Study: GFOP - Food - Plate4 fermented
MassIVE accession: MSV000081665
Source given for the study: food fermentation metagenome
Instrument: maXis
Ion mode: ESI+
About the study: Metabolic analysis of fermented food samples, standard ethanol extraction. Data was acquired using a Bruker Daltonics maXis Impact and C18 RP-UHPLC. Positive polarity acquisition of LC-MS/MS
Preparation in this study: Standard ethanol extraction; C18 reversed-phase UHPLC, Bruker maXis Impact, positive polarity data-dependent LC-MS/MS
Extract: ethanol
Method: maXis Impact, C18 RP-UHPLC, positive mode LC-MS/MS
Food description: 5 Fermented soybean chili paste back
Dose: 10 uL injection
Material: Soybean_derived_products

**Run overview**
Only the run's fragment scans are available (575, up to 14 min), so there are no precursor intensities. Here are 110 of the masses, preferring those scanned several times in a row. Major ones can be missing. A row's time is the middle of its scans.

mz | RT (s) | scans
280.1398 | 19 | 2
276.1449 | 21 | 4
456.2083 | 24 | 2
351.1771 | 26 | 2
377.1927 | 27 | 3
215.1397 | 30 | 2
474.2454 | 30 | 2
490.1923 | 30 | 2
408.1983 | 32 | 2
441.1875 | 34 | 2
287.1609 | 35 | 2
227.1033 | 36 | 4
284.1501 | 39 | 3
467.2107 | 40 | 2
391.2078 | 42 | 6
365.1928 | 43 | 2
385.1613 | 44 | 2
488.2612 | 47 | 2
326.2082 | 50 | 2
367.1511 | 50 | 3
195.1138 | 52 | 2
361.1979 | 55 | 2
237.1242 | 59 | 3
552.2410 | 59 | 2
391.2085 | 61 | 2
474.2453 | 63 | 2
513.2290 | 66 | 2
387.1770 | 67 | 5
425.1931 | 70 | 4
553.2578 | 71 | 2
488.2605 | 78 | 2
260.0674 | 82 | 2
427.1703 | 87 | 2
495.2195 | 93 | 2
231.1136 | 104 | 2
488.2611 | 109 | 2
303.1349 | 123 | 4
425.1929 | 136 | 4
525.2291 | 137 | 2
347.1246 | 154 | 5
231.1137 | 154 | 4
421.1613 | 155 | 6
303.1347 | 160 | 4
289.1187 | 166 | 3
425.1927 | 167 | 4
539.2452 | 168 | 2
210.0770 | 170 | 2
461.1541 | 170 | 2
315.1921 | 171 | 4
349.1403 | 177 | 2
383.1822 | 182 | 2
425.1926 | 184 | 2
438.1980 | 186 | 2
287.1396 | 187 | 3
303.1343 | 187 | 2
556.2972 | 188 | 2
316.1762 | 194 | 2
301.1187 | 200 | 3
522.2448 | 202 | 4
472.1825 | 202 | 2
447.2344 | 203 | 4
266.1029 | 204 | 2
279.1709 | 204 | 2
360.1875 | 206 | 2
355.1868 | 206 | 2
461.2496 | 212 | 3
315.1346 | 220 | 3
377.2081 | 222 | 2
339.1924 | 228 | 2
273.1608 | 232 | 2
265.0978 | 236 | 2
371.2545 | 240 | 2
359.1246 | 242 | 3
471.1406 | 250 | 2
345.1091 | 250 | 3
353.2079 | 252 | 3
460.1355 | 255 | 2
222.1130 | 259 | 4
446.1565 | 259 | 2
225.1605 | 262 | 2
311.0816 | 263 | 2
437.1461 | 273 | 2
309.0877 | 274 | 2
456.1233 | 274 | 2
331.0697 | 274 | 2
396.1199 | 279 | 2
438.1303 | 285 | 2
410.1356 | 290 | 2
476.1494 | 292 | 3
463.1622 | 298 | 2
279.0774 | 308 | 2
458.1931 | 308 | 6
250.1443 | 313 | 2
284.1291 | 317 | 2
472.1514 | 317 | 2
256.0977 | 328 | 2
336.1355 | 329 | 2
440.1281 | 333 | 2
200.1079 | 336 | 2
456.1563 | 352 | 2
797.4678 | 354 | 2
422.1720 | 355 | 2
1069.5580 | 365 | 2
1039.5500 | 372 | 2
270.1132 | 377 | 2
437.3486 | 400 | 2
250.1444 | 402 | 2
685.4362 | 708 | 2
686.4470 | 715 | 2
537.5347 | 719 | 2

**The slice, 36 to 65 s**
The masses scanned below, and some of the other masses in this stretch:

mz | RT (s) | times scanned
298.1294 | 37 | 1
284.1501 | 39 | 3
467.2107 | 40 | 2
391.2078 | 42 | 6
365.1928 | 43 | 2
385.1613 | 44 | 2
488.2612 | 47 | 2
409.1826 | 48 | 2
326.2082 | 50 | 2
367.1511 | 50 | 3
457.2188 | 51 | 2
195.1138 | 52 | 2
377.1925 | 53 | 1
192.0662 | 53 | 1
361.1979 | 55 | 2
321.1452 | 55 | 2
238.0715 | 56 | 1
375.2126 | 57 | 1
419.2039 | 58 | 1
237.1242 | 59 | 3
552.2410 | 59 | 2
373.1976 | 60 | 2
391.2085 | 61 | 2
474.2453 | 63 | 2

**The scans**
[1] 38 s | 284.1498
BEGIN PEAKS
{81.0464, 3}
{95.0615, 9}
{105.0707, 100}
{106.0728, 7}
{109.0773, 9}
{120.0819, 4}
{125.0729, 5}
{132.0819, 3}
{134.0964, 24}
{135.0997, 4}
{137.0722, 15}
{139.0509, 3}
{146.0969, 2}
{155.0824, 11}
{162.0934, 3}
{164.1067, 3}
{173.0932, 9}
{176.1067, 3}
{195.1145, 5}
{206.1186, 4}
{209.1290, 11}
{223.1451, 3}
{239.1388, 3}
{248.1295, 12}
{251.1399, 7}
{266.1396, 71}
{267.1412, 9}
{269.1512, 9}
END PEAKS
Ion C14H22NO5+, likely [M+H]+ of C14H21NO5; structure open. A better scan would help confirm this. Confidence 0.93.
Fragment ions:
- 105.0707 = C8H9+
- 134.0964 = C9H12N+
- 248.1295 = C14H18NO3+
- 266.1396 = C14H20NO4+
Possible structures for C14H21NO5 [M+H]+ (probability):
- 3,4,5,6-tetrahydroxy-2-(2-phenylethylamino)hexanal, O=CC(NCCc1ccccc1)C(O)C(O)C(O)CO (0.13)
- OCC1OC(O)(CNCCc2ccccc2)C(O)C1O (in silico) (0.05)
- OC1COC(O)(CNCCc2ccccc2)C(O)C1O (in silico) (0.05)
- OCC1(O)OC(CNCCc2ccccc2)C(O)C1O (0.03)
- other (0.74)

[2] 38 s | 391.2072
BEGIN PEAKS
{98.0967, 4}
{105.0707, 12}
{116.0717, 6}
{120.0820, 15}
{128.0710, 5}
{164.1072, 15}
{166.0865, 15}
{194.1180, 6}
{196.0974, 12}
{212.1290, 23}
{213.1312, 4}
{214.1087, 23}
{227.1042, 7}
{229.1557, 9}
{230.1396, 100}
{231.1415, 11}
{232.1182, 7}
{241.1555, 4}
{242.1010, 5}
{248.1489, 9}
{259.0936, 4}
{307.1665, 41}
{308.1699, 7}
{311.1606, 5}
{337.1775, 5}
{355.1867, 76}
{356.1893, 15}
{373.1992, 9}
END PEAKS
Ion C17H31N2O8+, likely [M+H]+ of C17H30N2O8; structure open. Confidence 0.81. Class: Carboxylic acids and derivatives.
Fragment ions:
- 98.0967 = C6H12N+
- 105.0707 = C8H9+
- 116.0717 = C5H10NO2+
- 120.0820 = C8H10N+
- 128.0710 = C6H10NO2+
- 164.1072 = C10H14NO+
- 166.0865 = C9H12NO2+
- 194.1180 = C11H16NO2+
- 196.0974 = C10H14NO3+
- 212.1290 = C11H18NO3+
- 214.1087 = C10H16NO4+
- 227.1042 = C10H15N2O4+
- 229.1557 = C11H21N2O3+
- 230.1396 = C11H20NO4+
- 232.1182 = C10H18NO5+
- 241.1555 = C12H21N2O3+
- 259.0936 = C10H15N2O6+
- 307.1665 = C16H23N2O4+
- 311.1606 = C15H23N2O5+
- 337.1775 = C17H25N2O5+
- 355.1867 = C17H27N2O6+
- 373.1992 = C17H29N2O7+

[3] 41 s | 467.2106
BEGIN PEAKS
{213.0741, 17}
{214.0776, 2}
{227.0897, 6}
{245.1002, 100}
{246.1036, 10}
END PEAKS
No formula scored well. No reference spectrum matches.

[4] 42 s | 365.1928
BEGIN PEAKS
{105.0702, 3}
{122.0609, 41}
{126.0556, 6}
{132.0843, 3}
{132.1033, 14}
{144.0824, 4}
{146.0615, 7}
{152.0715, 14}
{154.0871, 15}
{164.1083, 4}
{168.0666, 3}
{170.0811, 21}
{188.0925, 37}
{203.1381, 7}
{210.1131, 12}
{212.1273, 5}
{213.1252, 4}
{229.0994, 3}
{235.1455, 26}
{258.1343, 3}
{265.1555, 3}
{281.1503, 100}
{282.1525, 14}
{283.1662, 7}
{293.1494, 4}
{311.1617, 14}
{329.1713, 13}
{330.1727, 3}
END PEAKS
Ion C15H29N2O8+, likely [M+H]+ of C15H28N2O8; structure open. Confidence 0.91. Class: Carboxylic acids and derivatives.
Fragment ions:
- 122.0609 = C7H8NO+
- 126.0556 = C6H8NO2+
- 132.1033 = C6H14NO2+
- 146.0615 = C9H8NO+
- 152.0715 = C8H10NO2+
- 154.0871 = C8H12NO2+
- 170.0811 = C8H12NO3+
- 188.0925 = C8H14NO4+
- 235.1455 = C13H19N2O2+
- 281.1503 = C14H21N2O4+
- 283.1662 = C14H23N2O4+
- 311.1617 = C15H23N2O5+
- 329.1713 = C15H25N2O6+
Possible structures for C15H28N2O8 [M+H]+ (probability):
- CC(C)CC(NC(=O)C(C)NCC(=O)C(O)C(O)C(O)CO)C(=O)O (in silico) (0.08)
- CC(C)CC(NC(=O)C(C)NC(C=O)C(O)C(O)C(O)CO)C(=O)O (in silico) (0.04)
- other (0.88)

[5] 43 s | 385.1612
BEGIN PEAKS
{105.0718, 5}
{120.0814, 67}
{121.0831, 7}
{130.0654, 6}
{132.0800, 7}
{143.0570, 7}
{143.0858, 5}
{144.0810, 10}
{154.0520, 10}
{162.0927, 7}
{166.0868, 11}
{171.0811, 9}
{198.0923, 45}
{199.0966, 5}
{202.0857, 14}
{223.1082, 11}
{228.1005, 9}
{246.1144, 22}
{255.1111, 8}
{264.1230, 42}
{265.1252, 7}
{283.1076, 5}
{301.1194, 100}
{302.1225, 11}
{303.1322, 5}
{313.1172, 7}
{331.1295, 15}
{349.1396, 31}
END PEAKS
Ion C17H25N2O8+, likely [M+H]+ of C17H24N2O8; structure open. Confidence 0.99. Class: Carboxylic acids and derivatives.
Fragment ions:
- 120.0814 = C8H10N+
- 130.0654 = C9H8N+
- 143.0858 = C11H11+
- 144.0810 = C10H10N+
- 162.0927 = C10H12NO+
- 166.0868 = C9H12NO2+
- 171.0811 = C12H11O+
- 198.0923 = C13H12NO+
- 223.1082 = C11H15N2O3+
- 246.1144 = C14H16NO3+
- 264.1230 = C14H18NO4+
- 301.1194 = C16H17N2O4+
- 331.1295 = C17H19N2O5+
- 349.1396 = C17H21N2O6+
Possible structures for C17H24N2O8 [M+H]+ (probability):
- O=C(O)CNC(=O)C(Cc1ccccc1)NCC(=O)C(O)C(O)C(O)CO (in silico) (0.09)
- O=C(O)CNC(=O)C(Cc1ccccc1)NCC1(O)OC(CO)C(O)C1O (in silico) (0.06)
- other (0.85)

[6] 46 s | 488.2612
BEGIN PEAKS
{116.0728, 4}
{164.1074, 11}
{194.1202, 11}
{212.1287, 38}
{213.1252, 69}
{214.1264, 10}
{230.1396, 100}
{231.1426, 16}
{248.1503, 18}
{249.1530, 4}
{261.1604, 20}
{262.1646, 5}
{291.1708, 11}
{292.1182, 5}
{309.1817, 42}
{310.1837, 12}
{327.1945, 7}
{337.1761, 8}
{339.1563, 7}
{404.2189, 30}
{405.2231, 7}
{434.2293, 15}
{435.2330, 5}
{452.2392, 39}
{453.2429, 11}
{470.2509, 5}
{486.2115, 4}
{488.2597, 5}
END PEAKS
Ion C22H38N3O9+, likely [M+H]+ of C22H37N3O9; structure open. Confidence 0.83.
Fragment ions:
- 164.1074 = C10H14NO+
- 212.1287 = C11H18NO3+
- 213.1252 = C10H17N2O3+
- 230.1396 = C11H20NO4+
- 248.1503 = C11H22NO5+
- 261.1604 = C15H21N2O2+
- 291.1708 = C16H23N2O3+
- 309.1817 = C16H25N2O4+
- 337.1761 = C17H25N2O5+
- 339.1563 = C16H23N2O6+
- 404.2189 = C21H30N3O5+
- 434.2293 = C22H32N3O6+
- 452.2392 = C22H34N3O7+
- 470.2509 = C22H36N3O8+
- 488.2597 = C22H38N3O9+ (precursor)
Possible structures for C22H37N3O9 [M+H]+ (probability):
- CC(C)CC(NCC(=O)C(O)C(O)C(O)CO)C(=O)N1CCCC1C(=O)N1CCCC1C(=O)O (in silico) (0.09)
- CCC(C)C(NCC(=O)C(O)C(O)C(O)CO)C(=O)N1CCCC1C(=O)N1CCCC1C(=O)O (in silico) (0.05)
- other (0.86)

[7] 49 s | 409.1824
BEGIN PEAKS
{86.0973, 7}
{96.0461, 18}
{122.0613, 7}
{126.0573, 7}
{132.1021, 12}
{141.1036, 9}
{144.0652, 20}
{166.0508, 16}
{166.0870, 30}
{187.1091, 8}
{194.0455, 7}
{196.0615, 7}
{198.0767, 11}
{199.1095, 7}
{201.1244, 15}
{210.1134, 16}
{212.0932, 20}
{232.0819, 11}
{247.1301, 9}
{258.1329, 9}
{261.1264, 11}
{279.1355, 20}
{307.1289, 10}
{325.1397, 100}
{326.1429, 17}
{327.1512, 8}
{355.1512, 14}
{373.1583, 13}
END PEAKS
Tentative composition C16H29N2O10+. Confidence 0.52.
Fragment ions:
- 86.0973 = C5H12N+
- 122.0613 = C7H8NO+
- 132.1021 = C6H14NO2+
- 141.1036 = C7H13N2O+
- 144.0652 = C6H10NO3+
- 166.0508 = C8H8NO3+
- 166.0870 = C9H12NO2+
- 187.1091 = C8H15N2O3+
- 194.0455 = C9H8NO4+
- 196.0615 = C9H10NO4+
- 198.0767 = C9H12NO4+
- 199.1095 = C9H15N2O3+
- 201.1244 = C9H17N2O3+
- 210.1134 = C11H16NO3+
- 212.0932 = C10H14NO4+
- 232.0819 = C9H14NO6+
- 247.1301 = C10H19N2O5+
- 279.1355 = C14H19N2O4+
- 307.1289 = C15H19N2O5+
- 325.1397 = C15H21N2O6+
- 355.1512 = C16H23N2O7+
Possible structures for C16H28N2O10 [M+H]+ (probability):
- CC(C)CC(NC(=O)C(CC(=O)O)NCC(=O)C(O)C(O)C(O)CO)C(=O)O (in silico) (0.06)
- N-(1-deoxyfructos-1-yl)-isoleucyl-aspartate, CCC(C)C(NCC1(O)OCC(O)C(O)C1O)C(=O)NC(CC(=O)O)C(=O)O (0.04)
- other (0.90)

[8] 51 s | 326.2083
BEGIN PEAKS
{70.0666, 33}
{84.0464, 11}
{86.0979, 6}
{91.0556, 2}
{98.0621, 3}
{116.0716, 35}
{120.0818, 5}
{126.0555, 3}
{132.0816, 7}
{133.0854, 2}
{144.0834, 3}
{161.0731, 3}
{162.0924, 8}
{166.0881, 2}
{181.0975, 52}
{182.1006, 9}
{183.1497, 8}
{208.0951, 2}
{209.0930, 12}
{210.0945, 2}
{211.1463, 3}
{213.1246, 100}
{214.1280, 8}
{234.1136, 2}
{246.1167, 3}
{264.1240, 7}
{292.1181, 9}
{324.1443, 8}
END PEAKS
Ion C16H28N3O4+, likely [M+H]+ of C16H27N3O4; structure open. Confidence 0.98. Class: Polypeptides.
Fragment ions:
- 116.0716 = C5H10NO2+
- 120.0818 = C8H10N+
- 132.0816 = C9H10N+
- 162.0924 = C10H12NO+
- 181.0975 = C9H13N2O2+
- 183.1497 = C10H19N2O+
- 209.0930 = C10H13N2O3+
- 213.1246 = C10H17N2O3+
Possible structures for C16H27N3O4 [M+H]+ (probability):
- Ile-Pro-Pro, CCC(C)C(N)C(=O)N1CCCC1C(=O)N1CCCC1C(=O)O (0.19)
- Leu-Pro-Pro, CC(C)CC(N)C(=O)N1CCCC1C(=O)N1CCCC1C(=O)O (0.13)
- other (0.68)

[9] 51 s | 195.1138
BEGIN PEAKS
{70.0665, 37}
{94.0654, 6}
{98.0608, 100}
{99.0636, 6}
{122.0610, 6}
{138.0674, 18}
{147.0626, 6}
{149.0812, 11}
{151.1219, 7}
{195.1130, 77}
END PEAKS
Composition C10H15N2O2+; not identified further. Confidence 1.00.
Fragment ions:
- 94.0654 = C6H8N+
- 98.0608 = C5H8NO+
- 122.0610 = C7H8NO+
- 138.0674 = C8H10O2+•
- 195.1130 = C10H15N2O2+ (precursor)

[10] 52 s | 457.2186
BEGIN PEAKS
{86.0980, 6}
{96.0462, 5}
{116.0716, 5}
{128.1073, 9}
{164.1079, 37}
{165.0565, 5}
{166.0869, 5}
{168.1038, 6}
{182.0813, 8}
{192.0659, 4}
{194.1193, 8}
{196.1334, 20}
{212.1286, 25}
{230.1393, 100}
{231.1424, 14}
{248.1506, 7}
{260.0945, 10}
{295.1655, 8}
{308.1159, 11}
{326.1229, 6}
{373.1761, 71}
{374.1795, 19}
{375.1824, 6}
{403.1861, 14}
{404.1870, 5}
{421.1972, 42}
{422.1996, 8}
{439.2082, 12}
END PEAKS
Ion C21H33N2O9+, likely [M+H]+ of C21H32N2O9; structure open. Confidence 0.97. Class: Carboxylic acids and derivatives.
Fragment ions:
- 116.0716 = C5H10NO2+
- 128.1073 = C7H14NO+
- 164.1079 = C10H14NO+
- 166.0869 = C9H12NO2+
- 182.0813 = C9H12NO3+
- 192.0659 = C10H10NO3+
- 194.1193 = C11H16NO2+
- 196.1334 = C11H18NO2+
- 212.1286 = C11H18NO3+
- 230.1393 = C11H20NO4+
- 248.1506 = C11H22NO5+
- 295.1655 = C15H23N2O4+
- 308.1159 = C18H16N2O3+•
- 373.1761 = C20H25N2O5+
- 403.1861 = C18H29NO9+•
- 421.1972 = C21H29N2O7+
- 439.2082 = C21H31N2O8+

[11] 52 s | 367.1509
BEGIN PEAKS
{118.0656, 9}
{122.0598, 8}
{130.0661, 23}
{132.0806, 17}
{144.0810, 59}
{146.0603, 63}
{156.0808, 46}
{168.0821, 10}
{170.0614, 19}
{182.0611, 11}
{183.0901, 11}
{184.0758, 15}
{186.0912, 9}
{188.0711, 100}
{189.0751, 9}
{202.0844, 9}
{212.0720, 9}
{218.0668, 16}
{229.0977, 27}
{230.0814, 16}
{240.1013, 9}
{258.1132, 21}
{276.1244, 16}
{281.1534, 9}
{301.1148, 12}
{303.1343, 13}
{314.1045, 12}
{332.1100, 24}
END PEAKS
Level 3: C17H22N2O7 | [M+H]+ | 1-beta-D-Glucopyranosyl-L-tryptophan or isomer | NC(Cc1cn(C2OC(CO)C(O)C(O)C2O)c2ccccc12)C(=O)O. Belongs to Nucleoside and nucleotide analogues.
Fragment ions:
- 118.0656 = C8H8N+
- 130.0661 = C9H8N+
- 132.0806 = C9H10N+
- 144.0810 = C10H10N+
- 146.0603 = C9H8NO+
- 156.0808 = C11H10N+
- 168.0821 = C12H10N+
- 170.0614 = C11H8NO+
- 182.0611 = C12H8NO+
- 183.0901 = C9H13NO3+•
- 184.0758 = C12H10NO+
- 186.0912 = C12H12NO+
- 188.0711 = C11H10NO2+
- 218.0668 = C8H12NO6+
- 229.0977 = C13H13N2O2+
- 230.0814 = C13H12NO3+
- 258.1132 = C15H16NO3+
- 276.1244 = C15H18NO4+
- 303.1343 = C16H19N2O4+
- 314.1045 = C17H16NO5+

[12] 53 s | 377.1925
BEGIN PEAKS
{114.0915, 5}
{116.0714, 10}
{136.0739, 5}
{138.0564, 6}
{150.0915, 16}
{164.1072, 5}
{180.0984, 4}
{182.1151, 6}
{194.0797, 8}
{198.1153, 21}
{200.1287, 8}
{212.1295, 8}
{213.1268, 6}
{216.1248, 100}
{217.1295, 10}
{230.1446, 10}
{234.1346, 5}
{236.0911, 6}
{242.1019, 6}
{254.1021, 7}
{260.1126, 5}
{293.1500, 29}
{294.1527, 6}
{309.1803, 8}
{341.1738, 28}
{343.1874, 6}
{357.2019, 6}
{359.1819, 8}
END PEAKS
Ion C16H29N2O8+, likely [M+H]+ of C16H28N2O8; structure open. Confidence 0.94. Class: Carboxylic acids and derivatives.
Fragment ions:
- 114.0915 = C6H12NO+
- 116.0714 = C5H10NO2+
- 138.0564 = C7H8NO2+
- 150.0915 = C9H12NO+
- 164.1072 = C10H14NO+
- 198.1153 = C13H14N2+•
- 200.1287 = C10H18NO3+
- 212.1295 = C11H18NO3+
- 216.1248 = C10H18NO4+
- 234.1346 = C10H20NO5+
- 293.1500 = C15H21N2O4+
- 359.1819 = C16H27N2O7+
Possible structures for C16H28N2O8 [M+H]+ (probability):
- CC(C)C(NCC(=O)C(O)C(O)C(O)CO)C(=O)N1CCCC1C(=O)O (in silico) (0.14)
- other (0.86)

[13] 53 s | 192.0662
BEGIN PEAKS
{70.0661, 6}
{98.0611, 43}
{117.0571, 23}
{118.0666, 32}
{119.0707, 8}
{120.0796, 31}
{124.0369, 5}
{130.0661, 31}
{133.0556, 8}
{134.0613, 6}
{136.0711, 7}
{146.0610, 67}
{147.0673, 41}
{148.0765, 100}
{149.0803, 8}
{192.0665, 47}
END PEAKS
Ion C10H10NO3+, likely [M+H]+ of C10H9NO3; structure open. Confidence 0.84.
Fragment ions:
- 117.0571 = C8H7N+•
- 130.0661 = C9H8N+
- 134.0613 = C8H8NO+
- 146.0610 = C9H8NO+
- 148.0765 = C9H10NO+
- 192.0665 = C10H10NO3+ (precursor)

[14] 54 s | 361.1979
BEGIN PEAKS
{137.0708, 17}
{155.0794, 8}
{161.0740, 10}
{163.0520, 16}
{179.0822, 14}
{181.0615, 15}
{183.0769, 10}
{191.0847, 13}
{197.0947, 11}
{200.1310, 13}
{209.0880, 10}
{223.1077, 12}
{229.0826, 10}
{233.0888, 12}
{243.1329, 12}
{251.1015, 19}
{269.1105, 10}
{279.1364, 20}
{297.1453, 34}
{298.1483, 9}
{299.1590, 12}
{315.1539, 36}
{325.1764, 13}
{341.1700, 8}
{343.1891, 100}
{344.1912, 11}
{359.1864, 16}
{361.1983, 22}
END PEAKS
Losses from the precursor: 2 H2O to 325.1764. No formula scored well. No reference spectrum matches.

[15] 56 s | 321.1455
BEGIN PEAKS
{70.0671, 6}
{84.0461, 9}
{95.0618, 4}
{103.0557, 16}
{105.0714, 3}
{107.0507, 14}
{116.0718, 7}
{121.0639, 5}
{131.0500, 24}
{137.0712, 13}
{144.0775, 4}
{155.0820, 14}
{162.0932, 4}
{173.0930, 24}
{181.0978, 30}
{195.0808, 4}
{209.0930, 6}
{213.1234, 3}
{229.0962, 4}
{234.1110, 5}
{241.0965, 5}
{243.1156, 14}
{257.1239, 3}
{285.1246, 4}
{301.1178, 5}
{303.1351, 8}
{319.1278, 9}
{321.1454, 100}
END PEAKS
Losses from the precursor: H2O to 303.1351, 2 H2O to 285.1246. Fragments with one fitting formula: 173.0930 C7H13N2O3+, 155.0820 C7H11N2O2+, 144.0775 C5H10N3O2+, 116.0718 C5H10NO2+. No formula scored well. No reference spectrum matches.

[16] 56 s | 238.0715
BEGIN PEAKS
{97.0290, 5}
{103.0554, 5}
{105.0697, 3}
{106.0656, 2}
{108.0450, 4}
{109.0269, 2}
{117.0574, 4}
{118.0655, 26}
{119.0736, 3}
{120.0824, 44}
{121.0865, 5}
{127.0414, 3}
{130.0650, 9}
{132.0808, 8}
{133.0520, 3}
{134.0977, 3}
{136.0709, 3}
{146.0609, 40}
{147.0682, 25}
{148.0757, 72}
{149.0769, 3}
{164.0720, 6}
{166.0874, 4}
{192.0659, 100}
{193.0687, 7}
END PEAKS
Ion C11H12NO5+, likely [M+H]+ of C11H11NO5; structure open. Confidence 0.97.
Fragment ions:
- 97.0290 = C5H5O2+
- 103.0554 = C8H7+
- 118.0655 = C8H8N+
- 130.0650 = C9H8N+
- 132.0808 = C9H10N+
- 146.0609 = C9H8NO+
- 147.0682 = C9H9NO+•
- 148.0757 = C9H10NO+
- 164.0720 = C9H10NO2+
- 166.0874 = C9H12NO2+
- 192.0659 = C10H10NO3+
Possible structures for C11H11NO5 [M+H]+ (probability):
- O=C(O)CC1=C(c2ccoc2)CNC1C(=O)O (0.17)
- other (0.83)

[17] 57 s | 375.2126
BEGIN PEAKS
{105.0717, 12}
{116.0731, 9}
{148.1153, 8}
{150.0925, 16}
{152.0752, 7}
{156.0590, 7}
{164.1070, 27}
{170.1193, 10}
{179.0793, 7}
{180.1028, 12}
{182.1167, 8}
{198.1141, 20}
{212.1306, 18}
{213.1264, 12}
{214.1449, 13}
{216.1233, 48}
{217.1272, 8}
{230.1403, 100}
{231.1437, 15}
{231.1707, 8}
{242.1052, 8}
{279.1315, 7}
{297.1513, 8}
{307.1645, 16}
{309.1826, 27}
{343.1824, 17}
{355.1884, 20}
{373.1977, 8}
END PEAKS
Tentative composition C17H31N2O7+. Possibly formed in the source. Confidence 0.84.
Fragment ions:
- 150.0925 = C9H12NO+
- 164.1070 = C10H14NO+
- 180.1028 = C10H14NO2+
- 198.1141 = C10H16NO3+
- 214.1449 = C11H20NO3+
- 216.1233 = C10H18NO4+
- 230.1403 = C11H20NO4+
- 231.1707 = C11H23N2O3+
- 309.1826 = C16H25N2O4+

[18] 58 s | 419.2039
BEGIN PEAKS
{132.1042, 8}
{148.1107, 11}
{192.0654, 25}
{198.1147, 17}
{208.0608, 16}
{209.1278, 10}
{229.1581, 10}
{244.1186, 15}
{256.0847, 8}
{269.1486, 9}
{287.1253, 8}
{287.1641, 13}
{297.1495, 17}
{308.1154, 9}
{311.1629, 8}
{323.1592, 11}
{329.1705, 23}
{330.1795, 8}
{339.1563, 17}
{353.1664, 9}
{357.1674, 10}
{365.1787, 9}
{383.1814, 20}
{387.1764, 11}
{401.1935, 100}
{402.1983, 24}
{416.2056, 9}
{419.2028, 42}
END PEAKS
Losses from the precursor: H2O to 401.1935. No formula scored well. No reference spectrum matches.

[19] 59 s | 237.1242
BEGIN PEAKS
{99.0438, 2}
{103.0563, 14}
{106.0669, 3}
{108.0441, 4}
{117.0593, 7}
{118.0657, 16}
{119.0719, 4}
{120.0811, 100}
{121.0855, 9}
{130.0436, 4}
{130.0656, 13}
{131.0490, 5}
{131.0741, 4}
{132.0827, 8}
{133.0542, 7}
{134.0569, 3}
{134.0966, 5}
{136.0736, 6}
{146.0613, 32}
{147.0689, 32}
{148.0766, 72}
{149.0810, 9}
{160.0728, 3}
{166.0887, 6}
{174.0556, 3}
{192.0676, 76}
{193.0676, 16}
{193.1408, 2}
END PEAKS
Composition C12H17N2O3+; not identified further. Confidence 1.00.
Fragment ions:
- 108.0441 = C6H6NO+
- 118.0657 = C8H8N+
- 120.0811 = C8H10N+
- 130.0656 = C9H8N+
- 131.0490 = C9H7O+
- 134.0966 = C9H12N+
- 146.0613 = C9H8NO+
- 147.0689 = C9H9NO+•
- 148.0766 = C9H10NO+

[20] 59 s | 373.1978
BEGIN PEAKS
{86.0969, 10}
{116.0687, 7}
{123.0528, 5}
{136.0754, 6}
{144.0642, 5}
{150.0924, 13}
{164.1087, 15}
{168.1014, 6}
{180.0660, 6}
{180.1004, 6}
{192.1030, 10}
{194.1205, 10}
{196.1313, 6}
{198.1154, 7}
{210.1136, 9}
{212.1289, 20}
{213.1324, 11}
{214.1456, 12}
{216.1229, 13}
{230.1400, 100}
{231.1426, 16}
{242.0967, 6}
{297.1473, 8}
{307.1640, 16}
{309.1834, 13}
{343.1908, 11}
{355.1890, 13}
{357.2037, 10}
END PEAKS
Tentative composition C17H29N2O7+. Confidence 0.59.
Fragment ions:
- 86.0969 = C5H12N+
- 136.0754 = C8H10NO+
- 150.0924 = C9H12NO+
- 180.0660 = C9H10NO3+
- 192.1030 = C11H14NO2+
- 210.1136 = C11H16NO3+
- 212.1289 = C11H18NO3+
- 214.1456 = C11H20NO3+
- 216.1229 = C10H18NO4+
- 230.1400 = C11H20NO4+
- 309.1834 = C16H25N2O4+
- 355.1890 = C17H27N2O6+

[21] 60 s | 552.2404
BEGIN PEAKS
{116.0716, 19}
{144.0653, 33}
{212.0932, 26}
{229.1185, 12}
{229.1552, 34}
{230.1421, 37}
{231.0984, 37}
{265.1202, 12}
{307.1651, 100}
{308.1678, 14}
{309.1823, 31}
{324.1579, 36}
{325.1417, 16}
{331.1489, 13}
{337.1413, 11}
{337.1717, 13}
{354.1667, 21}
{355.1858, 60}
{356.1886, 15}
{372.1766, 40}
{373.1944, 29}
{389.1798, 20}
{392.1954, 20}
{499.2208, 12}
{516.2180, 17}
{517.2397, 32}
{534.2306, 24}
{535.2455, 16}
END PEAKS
Losses from the precursor: H2O to 534.2306, C6H12O6 to 372.1766. Fragments with one fitting formula: 116.0716 C5H10NO2+. No formula scored well. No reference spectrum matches.

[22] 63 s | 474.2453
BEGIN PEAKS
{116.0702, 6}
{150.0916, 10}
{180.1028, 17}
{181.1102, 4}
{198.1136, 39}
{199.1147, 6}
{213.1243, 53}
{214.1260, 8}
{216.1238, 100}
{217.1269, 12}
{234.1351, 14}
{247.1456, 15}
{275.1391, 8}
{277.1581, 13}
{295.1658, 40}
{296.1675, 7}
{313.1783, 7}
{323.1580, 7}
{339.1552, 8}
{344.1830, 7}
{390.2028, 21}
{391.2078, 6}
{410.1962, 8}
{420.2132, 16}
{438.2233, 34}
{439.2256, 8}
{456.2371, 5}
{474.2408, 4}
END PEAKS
Ion C21H36N3O9+, likely [M+H]+ of C21H35N3O9; structure open. Confidence 0.95.
Fragment ions:
- 116.0702 = C5H10NO2+
- 150.0916 = C9H12NO+
- 180.1028 = C10H14NO2+
- 198.1136 = C10H16NO3+
- 213.1243 = C10H17N2O3+
- 216.1238 = C10H18NO4+
- 234.1351 = C10H20NO5+
- 247.1456 = C14H19N2O2+
- 277.1581 = C18H19N3+•
- 295.1658 = C15H23N2O4+
- 313.1783 = C15H25N2O5+
- 339.1552 = C16H23N2O6+
- 344.1830 = C15H26N3O6+
- 390.2028 = C20H28N3O5+
- 420.2132 = C21H30N3O6+
- 438.2233 = C21H32N3O7+
- 456.2371 = C21H34N3O8+
Possible structures for C21H35N3O9 [M+H]+ (probability):
- CC(C)C(NCC(=O)C(O)C(O)C(O)CO)C(=O)N1CCCC1C(=O)N1CCCC1C(=O)O (in silico) (0.21)
- other (0.79)

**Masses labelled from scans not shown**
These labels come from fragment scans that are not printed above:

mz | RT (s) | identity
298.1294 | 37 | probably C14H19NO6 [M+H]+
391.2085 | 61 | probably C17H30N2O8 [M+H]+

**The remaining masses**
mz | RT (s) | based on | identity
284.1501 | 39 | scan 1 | probably C14H21NO5 [M+H]+
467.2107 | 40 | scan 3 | not assigned
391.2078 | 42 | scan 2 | probably C17H30N2O8 [M+H]+
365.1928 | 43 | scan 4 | probably C15H28N2O8 [M+H]+
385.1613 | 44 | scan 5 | probably C17H24N2O8 [M+H]+
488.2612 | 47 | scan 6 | probably C22H37N3O9 [M+H]+
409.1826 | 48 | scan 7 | tentatively C16H29N2O10+
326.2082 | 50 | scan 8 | probably C16H27N3O4 [M+H]+
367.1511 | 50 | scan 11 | tentatively 1-beta-D-Glucopyranosyl-L-tryptophan or an isomer, C17H22N2O7 [M+H]+
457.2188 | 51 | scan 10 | probably C21H32N2O9 [M+H]+
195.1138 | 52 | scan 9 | C10H15N2O2+
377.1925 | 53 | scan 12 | probably C16H28N2O8 [M+H]+
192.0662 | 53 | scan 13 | probably C10H9NO3 [M+H]+
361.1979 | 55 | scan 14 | not assigned
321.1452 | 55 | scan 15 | not assigned
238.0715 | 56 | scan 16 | probably C11H11NO5 [M+H]+
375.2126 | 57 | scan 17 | tentatively C17H31N2O7+
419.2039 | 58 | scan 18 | not assigned
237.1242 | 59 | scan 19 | C12H17N2O3+
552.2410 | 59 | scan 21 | not assigned
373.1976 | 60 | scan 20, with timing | probably [M+H-H2O]+ of the molecule that gives 391.2085 (C17H30N2O8)
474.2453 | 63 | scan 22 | probably C21H35N3O9 [M+H]+

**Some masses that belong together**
- At 61 s, 2 masses probably come from one molecule, C17H30N2O8: 391.2085 [M+H]+ and 373.1976 [M+H-H2O]+.